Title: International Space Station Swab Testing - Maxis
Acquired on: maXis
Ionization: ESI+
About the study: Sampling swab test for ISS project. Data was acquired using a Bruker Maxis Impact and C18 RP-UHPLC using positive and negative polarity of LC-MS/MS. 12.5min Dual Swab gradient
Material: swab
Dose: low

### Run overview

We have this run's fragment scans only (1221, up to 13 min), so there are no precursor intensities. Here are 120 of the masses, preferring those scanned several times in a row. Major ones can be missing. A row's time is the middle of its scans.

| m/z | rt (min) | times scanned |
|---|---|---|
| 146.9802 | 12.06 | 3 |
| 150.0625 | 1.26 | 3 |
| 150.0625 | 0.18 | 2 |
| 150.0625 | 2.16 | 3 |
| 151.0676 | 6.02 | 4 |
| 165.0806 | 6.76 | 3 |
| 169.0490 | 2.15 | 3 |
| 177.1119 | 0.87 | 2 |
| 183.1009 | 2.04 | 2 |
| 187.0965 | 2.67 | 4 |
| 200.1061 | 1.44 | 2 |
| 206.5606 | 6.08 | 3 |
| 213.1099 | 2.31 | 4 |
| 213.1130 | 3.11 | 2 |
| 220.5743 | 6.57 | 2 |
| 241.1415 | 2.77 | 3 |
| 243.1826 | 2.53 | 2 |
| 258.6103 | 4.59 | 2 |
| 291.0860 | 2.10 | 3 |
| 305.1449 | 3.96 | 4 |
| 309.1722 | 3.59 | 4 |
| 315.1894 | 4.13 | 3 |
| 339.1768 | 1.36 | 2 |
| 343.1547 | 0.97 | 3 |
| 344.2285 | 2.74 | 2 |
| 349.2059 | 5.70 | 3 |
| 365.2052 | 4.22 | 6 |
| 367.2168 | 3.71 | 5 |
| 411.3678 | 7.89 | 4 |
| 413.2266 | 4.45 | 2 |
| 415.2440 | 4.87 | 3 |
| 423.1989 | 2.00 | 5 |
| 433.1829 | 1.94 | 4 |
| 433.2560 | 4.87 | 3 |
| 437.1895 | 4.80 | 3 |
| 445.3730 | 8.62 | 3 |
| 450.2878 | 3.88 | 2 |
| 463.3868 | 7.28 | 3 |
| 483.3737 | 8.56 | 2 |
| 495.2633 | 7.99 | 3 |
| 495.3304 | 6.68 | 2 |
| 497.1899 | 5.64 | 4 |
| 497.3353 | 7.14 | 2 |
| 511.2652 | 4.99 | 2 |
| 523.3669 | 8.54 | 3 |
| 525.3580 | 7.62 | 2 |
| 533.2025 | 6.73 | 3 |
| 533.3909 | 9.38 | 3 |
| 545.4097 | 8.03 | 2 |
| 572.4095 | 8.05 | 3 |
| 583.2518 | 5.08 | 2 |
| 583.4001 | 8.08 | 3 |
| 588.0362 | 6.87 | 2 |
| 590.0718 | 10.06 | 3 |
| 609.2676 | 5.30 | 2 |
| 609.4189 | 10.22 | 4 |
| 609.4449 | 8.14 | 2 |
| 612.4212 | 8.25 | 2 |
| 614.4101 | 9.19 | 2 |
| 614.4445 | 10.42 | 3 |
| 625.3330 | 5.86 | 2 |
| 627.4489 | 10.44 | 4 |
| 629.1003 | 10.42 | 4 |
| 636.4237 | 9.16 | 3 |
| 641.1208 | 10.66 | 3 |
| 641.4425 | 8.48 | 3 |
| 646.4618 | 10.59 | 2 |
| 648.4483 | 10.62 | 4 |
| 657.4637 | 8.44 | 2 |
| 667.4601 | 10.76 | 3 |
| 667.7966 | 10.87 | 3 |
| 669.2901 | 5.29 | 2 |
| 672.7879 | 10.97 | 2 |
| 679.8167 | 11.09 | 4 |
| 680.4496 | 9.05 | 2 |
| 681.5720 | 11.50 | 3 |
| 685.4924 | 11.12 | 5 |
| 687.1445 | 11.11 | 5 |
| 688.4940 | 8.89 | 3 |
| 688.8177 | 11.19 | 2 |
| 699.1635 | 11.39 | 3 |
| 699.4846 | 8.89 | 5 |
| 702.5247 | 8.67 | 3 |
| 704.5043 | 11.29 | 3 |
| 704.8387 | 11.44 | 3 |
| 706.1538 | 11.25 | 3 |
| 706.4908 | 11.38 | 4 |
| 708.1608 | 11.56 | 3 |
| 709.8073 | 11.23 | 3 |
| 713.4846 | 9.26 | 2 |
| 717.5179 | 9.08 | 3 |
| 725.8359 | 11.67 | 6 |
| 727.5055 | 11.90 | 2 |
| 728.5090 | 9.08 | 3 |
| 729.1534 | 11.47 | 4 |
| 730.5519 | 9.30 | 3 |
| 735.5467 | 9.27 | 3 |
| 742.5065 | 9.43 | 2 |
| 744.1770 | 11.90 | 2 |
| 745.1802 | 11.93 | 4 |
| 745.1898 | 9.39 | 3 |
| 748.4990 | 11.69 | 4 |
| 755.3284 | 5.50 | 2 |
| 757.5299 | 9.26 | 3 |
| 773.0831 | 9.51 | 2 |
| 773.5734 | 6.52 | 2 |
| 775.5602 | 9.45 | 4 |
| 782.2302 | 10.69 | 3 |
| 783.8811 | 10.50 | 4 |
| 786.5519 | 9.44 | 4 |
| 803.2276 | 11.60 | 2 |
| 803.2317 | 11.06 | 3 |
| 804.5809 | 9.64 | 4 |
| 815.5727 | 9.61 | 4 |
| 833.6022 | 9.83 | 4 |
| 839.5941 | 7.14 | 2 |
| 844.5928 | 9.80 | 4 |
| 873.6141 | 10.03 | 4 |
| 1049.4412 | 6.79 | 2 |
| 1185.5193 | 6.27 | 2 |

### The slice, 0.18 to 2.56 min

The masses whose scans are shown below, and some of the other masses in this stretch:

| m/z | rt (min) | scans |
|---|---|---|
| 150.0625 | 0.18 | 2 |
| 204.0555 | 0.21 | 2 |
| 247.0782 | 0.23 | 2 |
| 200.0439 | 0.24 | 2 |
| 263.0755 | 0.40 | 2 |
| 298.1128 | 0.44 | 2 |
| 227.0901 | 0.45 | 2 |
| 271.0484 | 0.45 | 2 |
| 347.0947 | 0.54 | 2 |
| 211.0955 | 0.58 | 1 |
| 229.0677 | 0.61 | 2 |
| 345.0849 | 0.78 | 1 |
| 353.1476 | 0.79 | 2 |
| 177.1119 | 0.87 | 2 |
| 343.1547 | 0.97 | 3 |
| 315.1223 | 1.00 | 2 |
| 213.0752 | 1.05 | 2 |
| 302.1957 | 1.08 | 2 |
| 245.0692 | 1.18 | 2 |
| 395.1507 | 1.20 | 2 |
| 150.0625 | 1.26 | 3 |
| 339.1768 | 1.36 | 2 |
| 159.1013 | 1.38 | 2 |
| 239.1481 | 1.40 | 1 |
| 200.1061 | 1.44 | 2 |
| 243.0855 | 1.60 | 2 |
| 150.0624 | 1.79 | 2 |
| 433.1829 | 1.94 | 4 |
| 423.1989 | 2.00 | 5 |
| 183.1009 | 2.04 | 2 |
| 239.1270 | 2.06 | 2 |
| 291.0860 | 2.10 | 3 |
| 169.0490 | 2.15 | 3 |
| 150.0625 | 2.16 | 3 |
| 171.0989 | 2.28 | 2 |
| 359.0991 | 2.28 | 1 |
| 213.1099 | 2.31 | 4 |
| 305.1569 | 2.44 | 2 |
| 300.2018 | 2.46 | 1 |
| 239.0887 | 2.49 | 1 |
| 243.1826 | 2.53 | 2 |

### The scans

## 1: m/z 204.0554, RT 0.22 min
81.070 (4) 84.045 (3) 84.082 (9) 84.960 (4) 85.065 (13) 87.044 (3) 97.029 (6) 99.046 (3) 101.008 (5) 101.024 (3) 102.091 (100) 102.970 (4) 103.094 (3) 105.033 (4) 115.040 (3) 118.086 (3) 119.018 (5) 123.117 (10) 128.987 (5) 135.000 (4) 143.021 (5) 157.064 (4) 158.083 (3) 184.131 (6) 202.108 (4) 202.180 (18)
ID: Small ions: 84.082 C5H10N+.

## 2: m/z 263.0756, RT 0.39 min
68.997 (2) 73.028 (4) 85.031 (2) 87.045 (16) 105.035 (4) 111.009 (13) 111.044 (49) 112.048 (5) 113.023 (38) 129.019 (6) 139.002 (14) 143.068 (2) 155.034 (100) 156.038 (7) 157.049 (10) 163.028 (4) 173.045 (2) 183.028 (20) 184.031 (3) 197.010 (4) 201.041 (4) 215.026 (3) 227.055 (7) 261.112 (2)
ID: Fragment formulas: 183.028 C8H7O5+, 155.034 C7H7O4+, 113.023 C5H5O3+, 111.044 C6H7O2+, 111.009 C5H3O3+, 87.045 C4H7O2+. Tentative composition C10H15O8+.

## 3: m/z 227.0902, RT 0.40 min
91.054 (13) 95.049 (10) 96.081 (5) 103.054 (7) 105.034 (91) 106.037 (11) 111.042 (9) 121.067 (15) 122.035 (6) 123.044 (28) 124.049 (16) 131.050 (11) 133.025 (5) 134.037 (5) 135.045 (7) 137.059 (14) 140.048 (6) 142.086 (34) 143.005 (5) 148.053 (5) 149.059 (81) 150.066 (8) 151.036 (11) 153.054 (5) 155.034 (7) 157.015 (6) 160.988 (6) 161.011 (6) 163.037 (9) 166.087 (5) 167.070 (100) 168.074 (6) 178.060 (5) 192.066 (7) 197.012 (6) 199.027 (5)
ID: Neutral losses: C2H4O2 to 167.070, C5H8O4 to 95.049. Fragment formulas: 167.070 C9H11O3+, 149.059 C9H9O2+, 105.034 C7H5O+. Tentative composition C11H15O5+.

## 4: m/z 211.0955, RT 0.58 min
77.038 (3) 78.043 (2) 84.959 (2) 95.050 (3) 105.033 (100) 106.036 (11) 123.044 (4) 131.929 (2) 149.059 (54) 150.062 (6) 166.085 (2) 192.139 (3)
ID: Fragments: 149.059 C9H9O2+, 105.033 C7H5O+. Tentatively 2-(2-Hydroxyethoxy)ethyl benzoate, O=C(OCCOCCO)c1ccccc1 or a related isomer (C11H14O4, [M+H]+).
Chance of each structure for C11H14O4 [M+H]+:
2-(2-Hydroxyethoxy)ethyl benzoate, O=C(OCCOCCO)c1ccccc1: 0.43
none of these: 0.57

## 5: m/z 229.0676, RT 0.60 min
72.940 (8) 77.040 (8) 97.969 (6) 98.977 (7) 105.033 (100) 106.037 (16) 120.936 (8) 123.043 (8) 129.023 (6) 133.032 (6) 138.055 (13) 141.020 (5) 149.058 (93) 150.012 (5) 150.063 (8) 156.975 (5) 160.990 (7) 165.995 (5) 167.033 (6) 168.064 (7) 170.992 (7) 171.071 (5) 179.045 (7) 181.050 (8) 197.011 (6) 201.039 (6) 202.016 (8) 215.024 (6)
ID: No annotation.

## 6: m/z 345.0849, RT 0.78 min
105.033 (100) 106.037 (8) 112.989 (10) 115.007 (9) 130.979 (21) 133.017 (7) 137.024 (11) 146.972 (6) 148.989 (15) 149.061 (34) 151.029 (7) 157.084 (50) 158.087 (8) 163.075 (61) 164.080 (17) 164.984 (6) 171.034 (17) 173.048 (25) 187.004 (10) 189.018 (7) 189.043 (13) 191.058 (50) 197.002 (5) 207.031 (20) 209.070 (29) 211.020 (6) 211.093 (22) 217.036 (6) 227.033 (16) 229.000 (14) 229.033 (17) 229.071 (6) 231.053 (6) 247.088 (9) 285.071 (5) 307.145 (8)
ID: Tentative formulas, best first: C13H18N2O7P+ 0.43; C11H19N2NaO7P+ 0.09.

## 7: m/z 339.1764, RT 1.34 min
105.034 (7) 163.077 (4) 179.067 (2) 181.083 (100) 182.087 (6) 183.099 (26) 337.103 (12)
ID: Fragment formulas: 183.099 C8H16NaO3+, 181.083 C8H14NaO3+. Tentative composition C16H28NaO6+.

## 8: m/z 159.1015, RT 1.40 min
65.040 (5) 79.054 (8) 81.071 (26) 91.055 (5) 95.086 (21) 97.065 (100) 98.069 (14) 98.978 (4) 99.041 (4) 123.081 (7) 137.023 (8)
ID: Neutral losses: CH2O2 + H2O to 95.086. Peaks explained: 123.081 C8H11O+, 97.065 C6H9O+, 95.086 C7H11+, 81.071 C6H9+, 79.054 C6H7+, 65.040 C5H5+. Ion C8H15O3+, likely [M+H]+ of C8H14O3; structure open.

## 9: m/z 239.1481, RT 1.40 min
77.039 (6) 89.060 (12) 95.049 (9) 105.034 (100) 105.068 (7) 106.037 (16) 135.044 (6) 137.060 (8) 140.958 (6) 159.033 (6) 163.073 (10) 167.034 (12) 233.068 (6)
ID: Small ions: 89.060 C4H9O2+. Tentative formulas, best first: C10H23O6+ 0.15.

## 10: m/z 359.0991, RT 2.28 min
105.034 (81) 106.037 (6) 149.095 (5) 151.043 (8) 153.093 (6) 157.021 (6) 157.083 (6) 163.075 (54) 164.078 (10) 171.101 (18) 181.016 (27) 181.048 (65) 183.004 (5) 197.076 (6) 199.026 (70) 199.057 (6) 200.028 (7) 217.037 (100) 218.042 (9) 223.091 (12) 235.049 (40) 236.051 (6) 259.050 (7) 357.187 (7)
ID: Tentative formulas, best first: C14H20N2O7P+ 0.10.

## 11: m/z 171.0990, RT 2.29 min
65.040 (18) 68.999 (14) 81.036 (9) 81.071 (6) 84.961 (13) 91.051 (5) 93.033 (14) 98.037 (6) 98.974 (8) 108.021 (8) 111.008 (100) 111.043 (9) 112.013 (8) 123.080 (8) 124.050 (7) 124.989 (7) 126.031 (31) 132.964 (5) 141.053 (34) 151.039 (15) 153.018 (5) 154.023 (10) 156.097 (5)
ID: Unknown.

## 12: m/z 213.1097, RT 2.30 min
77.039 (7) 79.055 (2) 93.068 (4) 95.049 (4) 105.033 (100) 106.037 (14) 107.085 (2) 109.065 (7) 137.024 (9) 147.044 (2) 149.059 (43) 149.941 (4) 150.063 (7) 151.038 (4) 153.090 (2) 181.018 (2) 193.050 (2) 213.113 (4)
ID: Tentative composition C11H17O4+. This scan alone may not settle the call.

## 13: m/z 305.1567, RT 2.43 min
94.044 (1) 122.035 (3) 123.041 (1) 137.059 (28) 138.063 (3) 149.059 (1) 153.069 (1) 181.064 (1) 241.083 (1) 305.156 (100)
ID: [M+Na]+ of C12H26O7, probably Hexaethylene glycol, OCCOCCOCCOCCOCCOCCO. Another ion of the same compound would help confirm this.

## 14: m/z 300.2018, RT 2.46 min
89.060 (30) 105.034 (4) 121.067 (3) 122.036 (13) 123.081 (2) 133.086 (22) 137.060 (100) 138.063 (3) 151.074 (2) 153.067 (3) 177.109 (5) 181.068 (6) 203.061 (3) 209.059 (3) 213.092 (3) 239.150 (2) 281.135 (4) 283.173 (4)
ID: Elutes with scan 13, and the two masses fit one molecule, C12H26O7, as [M+Na]+ there and [M+NH4]+ here. Assigned product ions: 137.060 C8H9O2+, 133.086 C6H13O3+, 105.034 C7H5O+, 89.060 C4H9O2+. [M+NH4]+ of C12H26O7, probably Hexaethylene glycol, OCCOCCOCCOCCOCCOCCO. Class: Organooxygen compounds.
Chance of each structure for C12H26O7 [M+NH4]+:
Hexaethylene glycol, OCCOCCOCCOCCOCCOCCO: 0.83
none of these: 0.17

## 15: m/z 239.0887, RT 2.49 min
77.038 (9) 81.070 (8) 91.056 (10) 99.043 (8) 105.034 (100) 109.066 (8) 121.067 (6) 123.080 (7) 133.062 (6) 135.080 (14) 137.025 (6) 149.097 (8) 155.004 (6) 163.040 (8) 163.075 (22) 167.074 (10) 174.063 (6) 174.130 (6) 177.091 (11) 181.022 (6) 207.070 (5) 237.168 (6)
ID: Tentative formulas, best first: C12H15O5+ 0.16.

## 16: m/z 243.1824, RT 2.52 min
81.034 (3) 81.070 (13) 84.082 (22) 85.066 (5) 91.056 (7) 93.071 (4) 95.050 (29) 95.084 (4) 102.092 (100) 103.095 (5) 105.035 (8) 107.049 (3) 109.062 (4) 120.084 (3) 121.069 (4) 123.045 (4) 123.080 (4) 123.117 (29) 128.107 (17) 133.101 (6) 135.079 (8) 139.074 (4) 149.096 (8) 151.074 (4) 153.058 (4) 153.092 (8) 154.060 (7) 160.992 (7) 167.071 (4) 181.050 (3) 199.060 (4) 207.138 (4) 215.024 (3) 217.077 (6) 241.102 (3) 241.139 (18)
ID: Small ions: 84.082 C5H10N+. Often a marker: 84.082 (lysine or pipecolate immonium); isomers are possible. Tentative formulas, best first: C11H23N4O2+ 0.12.

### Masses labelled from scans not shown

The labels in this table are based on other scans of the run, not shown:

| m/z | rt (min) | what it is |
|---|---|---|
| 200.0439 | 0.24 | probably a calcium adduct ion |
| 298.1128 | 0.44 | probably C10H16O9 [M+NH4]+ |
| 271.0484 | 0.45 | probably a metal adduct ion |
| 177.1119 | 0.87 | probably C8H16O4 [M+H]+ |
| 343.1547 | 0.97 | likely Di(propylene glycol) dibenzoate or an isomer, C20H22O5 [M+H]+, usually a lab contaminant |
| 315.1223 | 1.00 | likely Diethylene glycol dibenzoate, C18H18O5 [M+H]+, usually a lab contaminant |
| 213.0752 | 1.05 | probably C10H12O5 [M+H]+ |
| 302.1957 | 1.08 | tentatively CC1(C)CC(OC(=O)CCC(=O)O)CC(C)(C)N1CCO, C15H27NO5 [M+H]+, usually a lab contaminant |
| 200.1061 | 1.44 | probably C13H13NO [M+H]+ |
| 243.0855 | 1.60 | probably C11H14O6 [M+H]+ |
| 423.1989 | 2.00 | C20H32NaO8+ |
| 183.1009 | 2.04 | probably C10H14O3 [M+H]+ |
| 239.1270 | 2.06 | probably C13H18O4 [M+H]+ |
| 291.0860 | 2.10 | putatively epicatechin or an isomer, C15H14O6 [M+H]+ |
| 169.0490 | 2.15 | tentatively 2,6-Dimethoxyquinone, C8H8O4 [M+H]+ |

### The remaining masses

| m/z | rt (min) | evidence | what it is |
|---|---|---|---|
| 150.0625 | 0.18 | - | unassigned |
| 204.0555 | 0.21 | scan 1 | unassigned |
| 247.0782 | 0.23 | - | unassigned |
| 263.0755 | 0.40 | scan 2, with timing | probably [M+H-H2O]+ of the molecule that gives 298.1128 (C10H16O9) |
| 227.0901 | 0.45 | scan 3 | tentatively C11H15O5+ |
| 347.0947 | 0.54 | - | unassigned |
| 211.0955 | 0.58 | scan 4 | tentatively 2-(2-Hydroxyethoxy)ethyl benzoate or an isomer, C11H14O4 [M+H]+, usually a lab contaminant |
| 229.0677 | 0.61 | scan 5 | unassigned |
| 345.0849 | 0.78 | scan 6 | unassigned |
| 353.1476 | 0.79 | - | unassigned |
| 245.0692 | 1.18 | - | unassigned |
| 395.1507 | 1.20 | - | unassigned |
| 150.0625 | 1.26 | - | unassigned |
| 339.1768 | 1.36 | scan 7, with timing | probably [2M+Na]+ of the molecule that gives 159.1013 (C8H14O3) |
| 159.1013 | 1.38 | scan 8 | probably C8H14O3 [M+H]+ |
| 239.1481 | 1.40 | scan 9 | unassigned |
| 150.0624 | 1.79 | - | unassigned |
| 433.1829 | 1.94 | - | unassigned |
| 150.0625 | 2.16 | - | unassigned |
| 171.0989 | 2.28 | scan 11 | unassigned |
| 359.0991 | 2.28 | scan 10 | unassigned |
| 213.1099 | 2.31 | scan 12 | tentatively C11H17O4+ |
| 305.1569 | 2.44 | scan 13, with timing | probably [M+Na]+ of the molecule that gives 300.2018 (likely Hexaethylene glycol), usually a lab contaminant |
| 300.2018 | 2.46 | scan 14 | likely Hexaethylene glycol, C12H26O7 [M+NH4]+, usually a lab contaminant |
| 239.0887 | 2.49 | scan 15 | unassigned |
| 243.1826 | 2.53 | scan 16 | unassigned |

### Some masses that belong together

- At 0.44 min, 2 masses probably come from one molecule, C10H16O9: 298.1128 [M+NH4]+ and 263.0755 [M+H-H2O]+.
- At 1.38 min, 2 masses probably come from one molecule, C8H14O3: 159.1013 [M+H]+ and 339.1768 [2M+Na]+.
- At 2.46 min, 2 masses probably come from one molecule, likely Hexaethylene glycol (C12H26O7), usually a lab contaminant: 300.2018 [M+NH4]+ and 305.1569 [M+Na]+.